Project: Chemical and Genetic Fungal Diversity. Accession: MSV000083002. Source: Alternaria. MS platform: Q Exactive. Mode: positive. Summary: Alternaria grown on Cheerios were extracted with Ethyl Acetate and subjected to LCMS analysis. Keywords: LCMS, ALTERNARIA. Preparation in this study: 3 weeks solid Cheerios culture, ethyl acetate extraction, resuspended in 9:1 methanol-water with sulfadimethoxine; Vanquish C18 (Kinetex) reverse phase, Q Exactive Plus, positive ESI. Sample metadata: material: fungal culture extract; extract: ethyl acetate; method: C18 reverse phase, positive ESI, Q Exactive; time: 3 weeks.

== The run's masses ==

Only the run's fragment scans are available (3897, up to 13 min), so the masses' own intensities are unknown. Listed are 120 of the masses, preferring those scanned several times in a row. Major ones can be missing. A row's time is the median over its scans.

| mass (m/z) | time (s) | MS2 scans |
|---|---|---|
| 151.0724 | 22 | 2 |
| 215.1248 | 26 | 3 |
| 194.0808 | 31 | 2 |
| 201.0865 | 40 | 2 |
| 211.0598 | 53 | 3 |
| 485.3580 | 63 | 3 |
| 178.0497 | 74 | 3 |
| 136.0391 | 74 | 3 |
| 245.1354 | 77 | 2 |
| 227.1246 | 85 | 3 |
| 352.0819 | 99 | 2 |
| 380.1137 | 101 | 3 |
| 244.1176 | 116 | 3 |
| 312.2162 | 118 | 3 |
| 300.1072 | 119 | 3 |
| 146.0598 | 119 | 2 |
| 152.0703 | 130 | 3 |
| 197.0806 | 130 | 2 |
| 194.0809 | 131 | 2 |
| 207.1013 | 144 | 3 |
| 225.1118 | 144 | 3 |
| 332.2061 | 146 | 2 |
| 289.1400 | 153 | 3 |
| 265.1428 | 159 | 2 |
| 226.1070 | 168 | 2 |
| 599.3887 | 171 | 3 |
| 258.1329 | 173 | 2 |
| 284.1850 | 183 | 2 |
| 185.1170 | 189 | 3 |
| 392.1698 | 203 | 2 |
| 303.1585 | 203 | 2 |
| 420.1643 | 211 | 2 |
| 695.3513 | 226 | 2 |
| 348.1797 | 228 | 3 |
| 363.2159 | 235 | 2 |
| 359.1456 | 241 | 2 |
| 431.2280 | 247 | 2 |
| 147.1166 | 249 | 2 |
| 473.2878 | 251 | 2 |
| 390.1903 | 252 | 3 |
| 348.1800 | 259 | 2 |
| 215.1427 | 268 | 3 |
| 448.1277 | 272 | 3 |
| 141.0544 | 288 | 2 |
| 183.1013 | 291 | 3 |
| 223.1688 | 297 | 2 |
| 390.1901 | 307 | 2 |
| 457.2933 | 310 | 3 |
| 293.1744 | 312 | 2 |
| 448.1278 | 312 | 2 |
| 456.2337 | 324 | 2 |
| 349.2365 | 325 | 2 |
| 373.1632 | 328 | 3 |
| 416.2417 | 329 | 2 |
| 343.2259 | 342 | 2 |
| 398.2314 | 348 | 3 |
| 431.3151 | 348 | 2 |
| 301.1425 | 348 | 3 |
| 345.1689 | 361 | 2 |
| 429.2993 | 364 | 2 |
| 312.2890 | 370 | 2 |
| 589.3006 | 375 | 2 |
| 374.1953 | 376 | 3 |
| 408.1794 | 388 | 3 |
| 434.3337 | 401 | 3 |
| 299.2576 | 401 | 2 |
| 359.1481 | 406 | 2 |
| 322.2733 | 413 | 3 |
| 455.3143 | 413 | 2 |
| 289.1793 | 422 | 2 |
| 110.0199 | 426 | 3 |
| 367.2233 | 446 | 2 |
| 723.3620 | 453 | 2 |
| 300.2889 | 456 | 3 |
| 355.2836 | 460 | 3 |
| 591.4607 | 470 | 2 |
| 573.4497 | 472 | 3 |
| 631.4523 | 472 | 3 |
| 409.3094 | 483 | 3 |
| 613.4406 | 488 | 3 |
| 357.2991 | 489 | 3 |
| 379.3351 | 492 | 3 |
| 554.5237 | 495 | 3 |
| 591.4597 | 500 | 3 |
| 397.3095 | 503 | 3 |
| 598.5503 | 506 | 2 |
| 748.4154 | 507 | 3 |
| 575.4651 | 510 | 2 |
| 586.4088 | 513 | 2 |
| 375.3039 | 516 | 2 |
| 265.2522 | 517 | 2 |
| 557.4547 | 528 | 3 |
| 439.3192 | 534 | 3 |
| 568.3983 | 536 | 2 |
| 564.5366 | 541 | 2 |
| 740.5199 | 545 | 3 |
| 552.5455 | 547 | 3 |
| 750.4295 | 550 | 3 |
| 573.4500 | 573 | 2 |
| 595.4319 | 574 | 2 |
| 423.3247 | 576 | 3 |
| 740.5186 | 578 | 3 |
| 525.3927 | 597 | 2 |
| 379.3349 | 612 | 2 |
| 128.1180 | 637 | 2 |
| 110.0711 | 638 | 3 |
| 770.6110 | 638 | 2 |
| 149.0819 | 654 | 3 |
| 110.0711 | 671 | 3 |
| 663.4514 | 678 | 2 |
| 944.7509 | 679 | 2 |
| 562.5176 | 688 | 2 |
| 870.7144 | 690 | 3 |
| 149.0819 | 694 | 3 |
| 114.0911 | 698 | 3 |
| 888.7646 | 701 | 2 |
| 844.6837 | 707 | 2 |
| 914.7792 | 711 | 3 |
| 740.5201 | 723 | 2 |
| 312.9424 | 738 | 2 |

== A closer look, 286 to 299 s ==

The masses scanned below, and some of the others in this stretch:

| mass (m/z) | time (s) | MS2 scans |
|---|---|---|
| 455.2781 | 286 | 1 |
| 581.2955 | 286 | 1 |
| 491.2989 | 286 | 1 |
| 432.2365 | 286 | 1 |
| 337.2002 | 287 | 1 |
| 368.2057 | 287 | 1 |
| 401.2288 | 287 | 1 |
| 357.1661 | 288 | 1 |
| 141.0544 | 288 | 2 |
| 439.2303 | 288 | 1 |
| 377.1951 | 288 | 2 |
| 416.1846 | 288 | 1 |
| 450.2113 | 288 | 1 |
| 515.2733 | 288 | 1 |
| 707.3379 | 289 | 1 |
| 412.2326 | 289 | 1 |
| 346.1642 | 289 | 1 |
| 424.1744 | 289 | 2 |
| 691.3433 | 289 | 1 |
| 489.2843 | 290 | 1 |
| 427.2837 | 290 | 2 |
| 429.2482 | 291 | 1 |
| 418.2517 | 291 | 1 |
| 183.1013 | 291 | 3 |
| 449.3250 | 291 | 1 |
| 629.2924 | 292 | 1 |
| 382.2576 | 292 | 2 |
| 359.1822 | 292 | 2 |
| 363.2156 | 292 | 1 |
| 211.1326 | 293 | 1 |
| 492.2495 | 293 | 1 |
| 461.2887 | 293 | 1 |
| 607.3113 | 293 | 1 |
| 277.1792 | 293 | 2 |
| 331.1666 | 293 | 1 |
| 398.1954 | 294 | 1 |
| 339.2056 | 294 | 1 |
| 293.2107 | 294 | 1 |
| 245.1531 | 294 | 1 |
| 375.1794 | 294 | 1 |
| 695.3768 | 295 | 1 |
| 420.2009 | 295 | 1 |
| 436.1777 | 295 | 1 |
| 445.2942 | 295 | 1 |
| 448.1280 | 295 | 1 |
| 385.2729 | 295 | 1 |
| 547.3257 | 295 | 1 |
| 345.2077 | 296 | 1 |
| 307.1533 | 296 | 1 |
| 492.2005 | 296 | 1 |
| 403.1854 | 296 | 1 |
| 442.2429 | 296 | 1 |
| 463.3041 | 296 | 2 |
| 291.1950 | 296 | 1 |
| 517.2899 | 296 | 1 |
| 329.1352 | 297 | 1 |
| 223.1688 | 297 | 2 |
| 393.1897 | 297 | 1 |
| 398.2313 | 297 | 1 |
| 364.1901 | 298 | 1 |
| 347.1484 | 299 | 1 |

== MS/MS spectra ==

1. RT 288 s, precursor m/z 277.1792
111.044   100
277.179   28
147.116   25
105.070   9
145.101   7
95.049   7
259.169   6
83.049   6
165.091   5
Ion formula C17H25O3+; adduct and structure open. (p = 0.99).
Peaks:
- 277.179 C17H25O3+ (precursor)
- 259.169 C17H23O2+ loss of H2O
- 165.091 C10H13O2+ loss of C7H12O
- 145.101 C11H13+ loss of C6H12O3
- 111.044 C6H7O2+ loss of C11H18O
- 105.070 C8H9+ loss of C9H16O3
- 95.049 C6H7O+ loss of C11H18O2
- 83.049 C5H7O+ loss of C12H18O2

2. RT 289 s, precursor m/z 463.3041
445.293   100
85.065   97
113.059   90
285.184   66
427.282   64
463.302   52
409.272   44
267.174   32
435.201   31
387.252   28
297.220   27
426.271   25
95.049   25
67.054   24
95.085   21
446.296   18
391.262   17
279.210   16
Ion formula C27H43O6+; adduct and structure open. (p = 1.00). Class: Steroids and steroid derivatives.
Peaks:
- 463.302 C27H43O6+ (precursor)
- 445.293 C27H41O5+ loss of H2O
- 427.282 C27H39O4+ loss of 2 H2O
- 409.272 C27H37O3+ loss of 3 H2O
- 391.262 C27H35O2+
- 387.252 C24H35O4+ loss of C3H8O2
- 297.220 C21H29O+ loss of C6H14O5
- 285.184 C19H25O2+ loss of C8H18O4
- 113.059 C6H9O2+
- 95.085 C7H11+
- 95.049 C6H7O+
- 85.065 C5H9O+
- 67.054 C5H7+

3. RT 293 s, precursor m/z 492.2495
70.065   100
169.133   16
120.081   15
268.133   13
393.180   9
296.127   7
By mass alone: 169.133 C9H17N2O+, 120.081 C8H10N+, 70.065 C4H8N+.

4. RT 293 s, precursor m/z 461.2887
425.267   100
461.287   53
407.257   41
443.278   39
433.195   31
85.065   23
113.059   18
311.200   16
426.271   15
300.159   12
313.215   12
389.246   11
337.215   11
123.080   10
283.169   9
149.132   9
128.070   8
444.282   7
Ion formula C27H41O6+; adduct and structure open. (p = 1.00).
Peaks:
- 461.287 C27H41O6+ (precursor)
- 443.278 C27H39O5+ loss of H2O
- 425.267 C27H37O4+ loss of 2 H2O
- 407.257 C27H35O3+ loss of 3 H2O
- 389.246 C27H33O2+
- 313.215 C21H29O2+ loss of C6H12O4
- 311.200 C21H27O2+ loss of C6H14O4
- 283.169 C19H23O2+ loss of C8H18O4
- 149.132 C11H17+
- 123.080 C8H11O+
- 113.059 C6H9O2+
- 85.065 C5H9O+

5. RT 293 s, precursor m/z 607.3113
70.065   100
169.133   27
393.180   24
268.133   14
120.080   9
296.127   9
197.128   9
C33H43N4O7+; most likely C33H42N4O7 as [M+H]+. No structure assigned. (p = 0.92). Class: Carboxylic acids and derivatives. This ion alone may not settle the call.
Peaks:
- 393.180 C23H25N2O4+
- 296.127 C18H18NO3+
- 268.133 C17H18NO2+
- 197.128 C10H17N2O2+
- 169.133 C9H17N2O+
- 120.080 C8H10N+
- 70.065 C4H8N+

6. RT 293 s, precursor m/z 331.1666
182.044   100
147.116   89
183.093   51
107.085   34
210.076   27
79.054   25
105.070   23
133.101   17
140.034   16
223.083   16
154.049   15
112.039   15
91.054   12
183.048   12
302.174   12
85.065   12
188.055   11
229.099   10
Ion formula C18H28KO3+; adduct and structure open. This ion alone may not settle the call.

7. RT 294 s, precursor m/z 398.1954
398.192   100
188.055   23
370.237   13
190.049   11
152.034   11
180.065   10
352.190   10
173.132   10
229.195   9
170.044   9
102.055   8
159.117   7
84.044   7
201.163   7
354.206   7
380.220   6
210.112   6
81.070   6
Mass differences fit CO2 to 354.206, CH2O2 to 352.190. By mass alone: 173.132 C13H17+, 170.044 C7H8NO4+, 159.117 C12H15+, 102.055 C4H8NO2+, 84.044 C4H6NO+, 81.070 C6H9+.

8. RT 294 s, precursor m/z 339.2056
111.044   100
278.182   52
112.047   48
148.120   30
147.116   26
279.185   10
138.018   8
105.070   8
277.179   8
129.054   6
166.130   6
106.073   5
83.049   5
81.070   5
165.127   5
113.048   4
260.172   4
Ion formula probably C21H27N2O2+. (p = 0.83).
Peaks:
- 165.127 C11H17O+ loss of C10H10N2O
- 111.044 C6H7O2+
- 105.070 C8H9+
- 83.049 C5H7O+
- 81.070 C6H9+

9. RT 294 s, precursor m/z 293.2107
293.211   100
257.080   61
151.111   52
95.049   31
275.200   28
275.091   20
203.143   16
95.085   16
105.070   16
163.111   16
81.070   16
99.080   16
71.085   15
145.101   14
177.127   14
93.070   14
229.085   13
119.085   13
Ion formula C18H29O3+; adduct and structure open. (p = 1.00).
Peaks:
- 293.211 C18H29O3+ (precursor)
- 275.200 C18H27O2+ loss of H2O
- 203.143 C14H19O+ loss of C4H10O2
- 177.127 C12H17O+ loss of C6H12O2
- 163.111 C11H15O+ loss of C7H14O2
- 151.111 C10H15O+ loss of C8H14O2
- 145.101 C11H13+ loss of C7H16O3
- 119.085 C9H11+ loss of C9H18O3
- 105.070 C8H9+ loss of C10H20O3
- 99.080 C6H11O+ loss of C12H18O2
- 95.085 C7H11+ loss of C11H18O3
- 95.049 C6H7O+ loss of C12H22O2
- 93.070 C7H9+
- 81.070 C6H9+
- 71.085 C5H11+

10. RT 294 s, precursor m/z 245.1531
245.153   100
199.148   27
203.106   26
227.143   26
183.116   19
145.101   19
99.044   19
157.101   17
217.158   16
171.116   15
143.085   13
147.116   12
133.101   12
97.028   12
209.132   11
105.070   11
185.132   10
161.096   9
Ion formula C16H21O2+; adduct and structure open. (p = 1.00).
Peaks:
- 245.153 C16H21O2+ (precursor)
- 227.143 C16H19O+ loss of H2O
- 217.158 C15H21O+ loss of CO
- 209.132 C16H17+ loss of 2 H2O
- 203.106 C13H15O2+ loss of C3H6
- 199.148 C15H19+ loss of CH2O2
- 185.132 C14H17+ loss of C2H4O2
- 183.116 C14H15+ loss of C2H6O2
- 171.116 C13H15+ loss of C3H6O2
- 161.096 C11H13O+ loss of C5H8O
- 157.101 C12H13+ loss of C4H8O2
- 145.101 C11H13+ loss of C5H8O2
- 143.085 C11H11+ loss of C5H10O2
- 105.070 C8H9+ loss of C8H12O2
- 99.044 C5H7O2+ loss of C11H14
- 97.028 C5H5O2+ loss of C11H16

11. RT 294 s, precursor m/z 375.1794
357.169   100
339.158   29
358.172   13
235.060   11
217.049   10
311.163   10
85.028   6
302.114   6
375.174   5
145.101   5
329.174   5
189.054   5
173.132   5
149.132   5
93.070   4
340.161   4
Ion formula C21H27O6+; adduct and structure open. (p = 1.00).
Peaks:
- 357.169 C21H25O5+ loss of H2O
- 339.158 C21H23O4+ loss of 2 H2O
- 329.174 C20H25O4+ loss of CH2O2
- 311.163 C20H23O3+ loss of CH2O2 + H2O
- 235.060 C12H11O5+ loss of C9H16O
- 217.049 C12H9O4+ loss of C9H18O2
- 189.054 C11H9O3+ loss of C10H18O3
- 173.132 C13H17+
- 149.132 C11H17+
- 145.101 C11H13+
- 93.070 C7H9+
- 85.028 C4H5O2+

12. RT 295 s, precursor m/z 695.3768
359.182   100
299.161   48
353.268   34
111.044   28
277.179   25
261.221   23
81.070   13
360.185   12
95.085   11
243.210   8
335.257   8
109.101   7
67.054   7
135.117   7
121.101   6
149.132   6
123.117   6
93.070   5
By mass alone: 149.132 C11H17+, 135.117 C10H15+, 123.117 C9H15+, 111.044 C6H7O2+, 109.101 C8H13+, 95.085 C7H11+, 81.070 C6H9+, 67.054 C5H7+.

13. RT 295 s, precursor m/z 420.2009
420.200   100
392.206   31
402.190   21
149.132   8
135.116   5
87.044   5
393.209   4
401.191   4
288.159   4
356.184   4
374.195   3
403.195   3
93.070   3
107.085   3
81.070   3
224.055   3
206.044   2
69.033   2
C22H30NO7+; most likely C22H29NO7 as [M+H]+. No structure assigned. (p = 0.92).
Peaks:
- 420.200 C22H30NO7+ (precursor)
- 402.190 C22H28NO6+ loss of H2O
- 392.206 C21H30NO6+ loss of CO
- 374.195 C21H28NO5+ loss of CH2O2
- 356.184 C21H26NO4+ loss of CH2O2 + H2O
- 288.159 C17H22NO3+ loss of C5H8O4
- 224.055 C10H10NO5+ loss of C12H20O2
- 206.044 C10H8NO4+
- 149.132 C11H17+
- 135.116 C10H15+
- 107.085 C8H11+
- 93.070 C7H9+
- 87.044 C4H7O2+
- 81.070 C6H9+
- 69.033 C4H5O+

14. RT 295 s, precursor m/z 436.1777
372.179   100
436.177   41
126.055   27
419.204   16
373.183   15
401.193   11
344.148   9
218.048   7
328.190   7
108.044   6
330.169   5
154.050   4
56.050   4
Candidate ion formulas, none certain: C22H30NO6S+ 0.56. If C22H30NO6S+: peaks explained: 372.179 C21H26NO5+, 344.148 C19H22NO5+, 330.169 C19H24NO4+, 328.190 C20H26NO3+, 218.048 C8H12NO4S+, 154.050 C7H8NO3+, 126.055 C6H8NO2+, 108.044 C6H6NO+, 56.050 C3H6N+.

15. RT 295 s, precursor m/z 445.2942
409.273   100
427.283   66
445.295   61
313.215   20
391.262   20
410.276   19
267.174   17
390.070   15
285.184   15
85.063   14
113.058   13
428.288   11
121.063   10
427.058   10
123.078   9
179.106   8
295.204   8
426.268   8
C27H41O5+; most likely C27H40O5 as [M+H]+. No structure assigned. (p = 0.88).
Peaks:
- 445.295 C27H41O5+ (precursor)
- 427.283 C27H39O4+ loss of H2O
- 409.273 C27H37O3+ loss of 2 H2O
- 391.262 C27H35O2+ loss of 3 H2O
- 313.215 C21H29O2+ loss of C6H12O3
- 295.204 C21H27O+ loss of C6H14O4
- 285.184 C19H25O2+ loss of C8H16O3
- 267.174 C19H23O+ loss of C8H18O4
- 179.106 C11H15O2+

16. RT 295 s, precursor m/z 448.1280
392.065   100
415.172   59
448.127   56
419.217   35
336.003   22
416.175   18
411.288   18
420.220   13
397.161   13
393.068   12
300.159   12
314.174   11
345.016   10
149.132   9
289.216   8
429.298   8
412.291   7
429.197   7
Mass differences fit C4H8 to 392.065. By mass alone: 149.132 C11H17+.

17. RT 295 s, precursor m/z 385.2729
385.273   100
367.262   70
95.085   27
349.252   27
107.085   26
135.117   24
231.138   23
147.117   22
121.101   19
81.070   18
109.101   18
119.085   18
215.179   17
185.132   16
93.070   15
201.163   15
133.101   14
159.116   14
Ion formula C25H37O3+; adduct and structure open. (p = 1.00).
Peaks:
- 385.273 C25H37O3+ (precursor)
- 367.262 C25H35O2+ loss of H2O
- 349.252 C25H33O+ loss of 2 H2O
- 231.138 C15H19O2+ loss of C10H18O
- 215.179 C16H23+ loss of C9H14O3
- 201.163 C15H21+ loss of C10H16O3
- 185.132 C14H17+
- 159.116 C12H15+
- 135.117 C10H15+
- 119.085 C9H11+
- 109.101 C8H13+
- 107.085 C8H11+
- 95.085 C7H11+
- 93.070 C7H9+
- 81.070 C6H9+

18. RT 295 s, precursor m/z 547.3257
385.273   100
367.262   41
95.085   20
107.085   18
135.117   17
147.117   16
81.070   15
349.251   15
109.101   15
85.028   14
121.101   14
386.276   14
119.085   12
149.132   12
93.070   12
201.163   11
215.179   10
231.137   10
C31H47O8+; most likely C31H46O8 as [M+H]+. No structure assigned. (p = 0.85).
Peaks:
- 385.273 C25H37O3+ loss of C6H10O5
- 367.262 C25H35O2+ loss of C6H12O6
- 349.251 C25H33O+ loss of C6H14O7
- 231.137 C15H19O2+
- 215.179 C16H23+
- 201.163 C15H21+
- 149.132 C11H17+
- 135.117 C10H15+
- 119.085 C9H11+
- 109.101 C8H13+
- 107.085 C8H11+
- 95.085 C7H11+
- 93.070 C7H9+
- 85.028 C4H5O2+
- 81.070 C6H9+

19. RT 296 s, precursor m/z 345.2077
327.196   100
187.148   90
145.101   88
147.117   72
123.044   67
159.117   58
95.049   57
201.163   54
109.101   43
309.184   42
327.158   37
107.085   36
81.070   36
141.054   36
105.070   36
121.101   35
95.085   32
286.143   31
By mass alone: 159.117 C12H15+, 145.101 C11H13+, 141.054 C7H9O3+, 123.044 C7H7O2+, 109.101 C8H13+, 107.085 C8H11+, 105.070 C8H9+, 95.085 C7H11+, 95.049 C6H7O+, 81.070 C6H9+.

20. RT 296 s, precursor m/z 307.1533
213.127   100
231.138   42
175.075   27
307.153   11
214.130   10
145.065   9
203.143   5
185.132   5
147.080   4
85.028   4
C17H23O5+; most likely C17H22O5 as [M+H]+. No structure assigned. (p = 0.92).
Peaks:
- 307.153 C17H23O5+ (precursor)
- 231.138 C15H19O2+ loss of C2H4O3
- 213.127 C15H17O+ loss of C2H6O4
- 203.143 C14H19O+ loss of C3H4O4
- 185.132 C14H17+ loss of C3H6O5
- 175.075 C11H11O2+ loss of C6H12O3
- 147.080 C10H11O+ loss of C7H12O4
- 145.065 C10H9O+ loss of C7H14O4
- 85.028 C4H5O2+

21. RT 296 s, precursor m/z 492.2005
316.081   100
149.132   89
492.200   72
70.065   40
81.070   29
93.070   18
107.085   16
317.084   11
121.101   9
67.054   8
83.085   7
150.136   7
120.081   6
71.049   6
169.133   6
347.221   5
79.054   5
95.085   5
By mass alone: 169.133 C9H17N2O+, 149.132 C11H17+, 120.081 C8H10N+, 107.085 C8H11+, 95.085 C7H11+, 93.070 C7H9+, 83.085 C6H11+, 81.070 C6H9+, 79.054 C6H7+, 71.049 C4H7O+, 70.065 C4H8N+, 67.054 C5H7+.

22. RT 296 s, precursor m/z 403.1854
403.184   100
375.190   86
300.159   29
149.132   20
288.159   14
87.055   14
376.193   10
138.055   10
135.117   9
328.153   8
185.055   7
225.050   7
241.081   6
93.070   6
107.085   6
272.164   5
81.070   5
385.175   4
C21H27N2O6+; most likely C21H26N2O6 as [M+H]+. No structure assigned. (p = 0.86).
Peaks:
- 403.184 C21H27N2O6+ (precursor)
- 385.175 C21H25N2O5+ loss of H2O
- 375.190 C20H27N2O5+ loss of CO
- 328.153 C19H22NO4+ loss of C2H5NO2
- 300.159 C18H22NO3+ loss of C3H5NO3
- 288.159 C17H22NO3+ loss of C4H5NO3
- 272.164 C17H22NO2+ loss of C4H5NO4
- 241.081 C10H13N2O5+ loss of C11H14O
- 225.050 C9H9N2O5+ loss of C12H18O
- 185.055 C7H9N2O4+
- 149.132 C11H17+
- 138.055 C7H8NO2+
- 135.117 C10H15+
- 107.085 C8H11+
- 93.070 C7H9+
- 87.055 C3H7N2O+
- 81.070 C6H9+

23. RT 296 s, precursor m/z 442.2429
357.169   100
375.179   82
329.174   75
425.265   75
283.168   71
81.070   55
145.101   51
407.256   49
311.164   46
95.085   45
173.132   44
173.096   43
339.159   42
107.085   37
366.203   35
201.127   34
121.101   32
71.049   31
C22H36NO8+; most likely C22H32O8 as [M+NH4]+. No structure assigned. (p = 0.95).
Peaks:
- 375.179 C21H27O6+
- 366.203 C20H30O6+•
- 357.169 C21H25O5+
- 339.159 C21H23O4+
- 329.174 C20H25O4+
- 311.164 C20H23O3+
- 283.168 C19H23O2+
- 201.127 C14H17O+
- 173.132 C13H17+
- 173.096 C12H13O+
- 145.101 C11H13+
- 107.085 C8H11+
- 95.085 C7H11+
- 81.070 C6H9+
- 71.049 C4H7O+
Structure candidates for C22H32O8 [M+NH4]+, most likely first:
- Phoxalone, COC1C(O)C(O)C2OC1(O)CCC(=O)OC(c1ccccc1)C(O)C(C)CC2C: 0.20
- none of these: 0.80

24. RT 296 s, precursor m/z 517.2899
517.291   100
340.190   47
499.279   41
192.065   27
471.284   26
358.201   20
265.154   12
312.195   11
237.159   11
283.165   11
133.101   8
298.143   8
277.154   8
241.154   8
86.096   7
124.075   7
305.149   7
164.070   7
C28H41N2O7+; most likely C28H40N2O7 as [M+H]+. No structure assigned. This scan alone may not settle the call. (p = 0.73).
Peaks:
- 517.291 C28H41N2O7+ (precursor)
- 499.279 C28H39N2O6+ loss of H2O
- 471.284 C27H39N2O5+ loss of CH2O2
- 358.201 C21H28NO4+ loss of C7H13NO3
- 340.190 C21H26NO3+ loss of C7H15NO4
- 312.195 C20H26NO2+
- 305.149 C16H21N2O4+
- 298.143 C18H20NO3+
- 283.165 C14H23N2O4+
- 277.154 C15H21N2O3+
- 265.154 C14H21N2O3+
- 241.154 C12H21N2O3+
- 237.159 C13H21N2O2+
- 192.065 C10H10NO3+
- 164.070 C9H10NO2+
- 124.075 C7H10NO+
- 86.096 C5H12N+

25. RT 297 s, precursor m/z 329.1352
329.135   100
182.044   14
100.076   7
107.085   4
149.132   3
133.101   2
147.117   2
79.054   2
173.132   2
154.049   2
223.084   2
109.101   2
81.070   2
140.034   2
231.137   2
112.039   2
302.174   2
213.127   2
Elutes with scan 20, and together they fit one molecule, C17H22O5, as [M+H]+ there and [M+Na]+ here. So this ion is probably C17H22NaO5+.

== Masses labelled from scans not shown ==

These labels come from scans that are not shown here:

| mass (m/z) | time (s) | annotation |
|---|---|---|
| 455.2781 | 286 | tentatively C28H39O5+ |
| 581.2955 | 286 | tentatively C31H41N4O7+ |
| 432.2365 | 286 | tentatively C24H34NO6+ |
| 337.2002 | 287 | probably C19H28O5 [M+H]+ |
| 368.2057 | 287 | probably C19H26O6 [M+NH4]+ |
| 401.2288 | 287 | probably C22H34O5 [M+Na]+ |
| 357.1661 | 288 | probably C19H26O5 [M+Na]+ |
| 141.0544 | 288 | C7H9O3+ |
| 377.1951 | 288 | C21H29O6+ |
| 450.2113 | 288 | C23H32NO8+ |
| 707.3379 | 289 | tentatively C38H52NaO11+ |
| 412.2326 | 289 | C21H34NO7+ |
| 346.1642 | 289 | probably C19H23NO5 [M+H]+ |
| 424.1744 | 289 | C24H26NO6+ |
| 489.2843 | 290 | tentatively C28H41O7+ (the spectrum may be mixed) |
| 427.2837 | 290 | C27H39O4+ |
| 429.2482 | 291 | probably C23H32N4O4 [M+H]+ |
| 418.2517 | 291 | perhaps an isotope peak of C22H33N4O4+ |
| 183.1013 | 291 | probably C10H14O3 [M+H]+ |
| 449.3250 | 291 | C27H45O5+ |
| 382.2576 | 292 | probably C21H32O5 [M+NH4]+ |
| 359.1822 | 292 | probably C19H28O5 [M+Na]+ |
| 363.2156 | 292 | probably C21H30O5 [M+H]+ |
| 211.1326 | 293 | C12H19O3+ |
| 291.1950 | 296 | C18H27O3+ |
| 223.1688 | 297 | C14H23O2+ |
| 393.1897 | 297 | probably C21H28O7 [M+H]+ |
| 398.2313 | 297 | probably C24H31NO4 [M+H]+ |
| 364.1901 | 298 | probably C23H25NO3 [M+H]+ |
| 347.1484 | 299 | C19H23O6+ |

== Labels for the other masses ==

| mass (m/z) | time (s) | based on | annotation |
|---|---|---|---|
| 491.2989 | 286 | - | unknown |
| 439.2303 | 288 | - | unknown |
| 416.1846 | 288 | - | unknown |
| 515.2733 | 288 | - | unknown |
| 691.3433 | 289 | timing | probably [2M+Na]+ of the molecule that gives 357.1661 (C19H26O5) |
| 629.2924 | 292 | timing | probably [M+Na]+ of the molecule that gives 607.3113 (C33H42N4O7) |
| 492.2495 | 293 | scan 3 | unknown |
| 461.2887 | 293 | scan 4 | C27H41O6+ |
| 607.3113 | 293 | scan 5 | probably C33H42N4O7 [M+H]+ |
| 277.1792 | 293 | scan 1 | C17H25O3+ |
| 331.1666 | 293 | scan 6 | probably C18H28KO3+ |
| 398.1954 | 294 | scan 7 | unknown |
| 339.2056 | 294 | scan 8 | tentatively C21H27N2O2+ |
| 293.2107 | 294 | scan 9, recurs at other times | C18H29O3+ (perhaps background, or a peak's tail) |
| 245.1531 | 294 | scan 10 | C16H21O2+ |
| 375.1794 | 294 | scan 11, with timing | probably [M+H-H2O]+ of the molecule that gives 393.1897 (C21H28O7) |
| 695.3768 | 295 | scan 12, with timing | probably [2M+Na]+ of the molecule that gives 359.1822 (C19H28O5) |
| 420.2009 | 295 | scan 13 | probably C22H29NO7 [M+H]+ |
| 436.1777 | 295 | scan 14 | unknown |
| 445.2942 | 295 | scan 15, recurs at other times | probably C27H40O5 [M+H]+ (perhaps background, or a peak's tail) |
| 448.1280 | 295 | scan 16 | unknown |
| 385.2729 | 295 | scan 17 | C25H37O3+ |
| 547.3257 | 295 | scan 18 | probably C31H46O8 [M+H]+ |
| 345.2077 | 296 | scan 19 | unknown |
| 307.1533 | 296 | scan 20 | probably C17H22O5 [M+H]+ |
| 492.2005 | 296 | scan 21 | unknown |
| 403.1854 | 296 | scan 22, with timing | probably C21H26N2O6 [M+H]+, though it may just be [M+K]+ of the molecule that gives 382.2576 (C21H32O5) |
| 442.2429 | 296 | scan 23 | probably C22H32O8 [M+NH4]+ |
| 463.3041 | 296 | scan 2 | C27H43O6+ |
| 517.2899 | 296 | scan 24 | probably C28H40N2O7 [M+H]+ |
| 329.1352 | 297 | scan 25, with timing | probably [M+Na]+ of the molecule that gives 307.1533 (C17H22O5) |

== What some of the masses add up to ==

- At 288 s, 2 masses probably come from one molecule, C19H26O5: 357.1661 [M+Na]+ and 691.3433 [2M+Na]+.
- At 292 s, 2 masses probably come from one molecule, C19H28O5: 359.1822 [M+Na]+ and 695.3768 [2M+Na]+.
- At 293 s, 2 masses probably come from one molecule, C33H42N4O7: 607.3113 [M+H]+ and 629.2924 [M+Na]+.
- At 296 s, 2 masses probably come from one molecule, C17H22O5: 307.1533 [M+H]+ and 329.1352 [M+Na]+.
- At 297 s, 2 masses probably come from one molecule, C21H28O7: 393.1897 [M+H]+ and 375.1794 [M+H-H2O]+.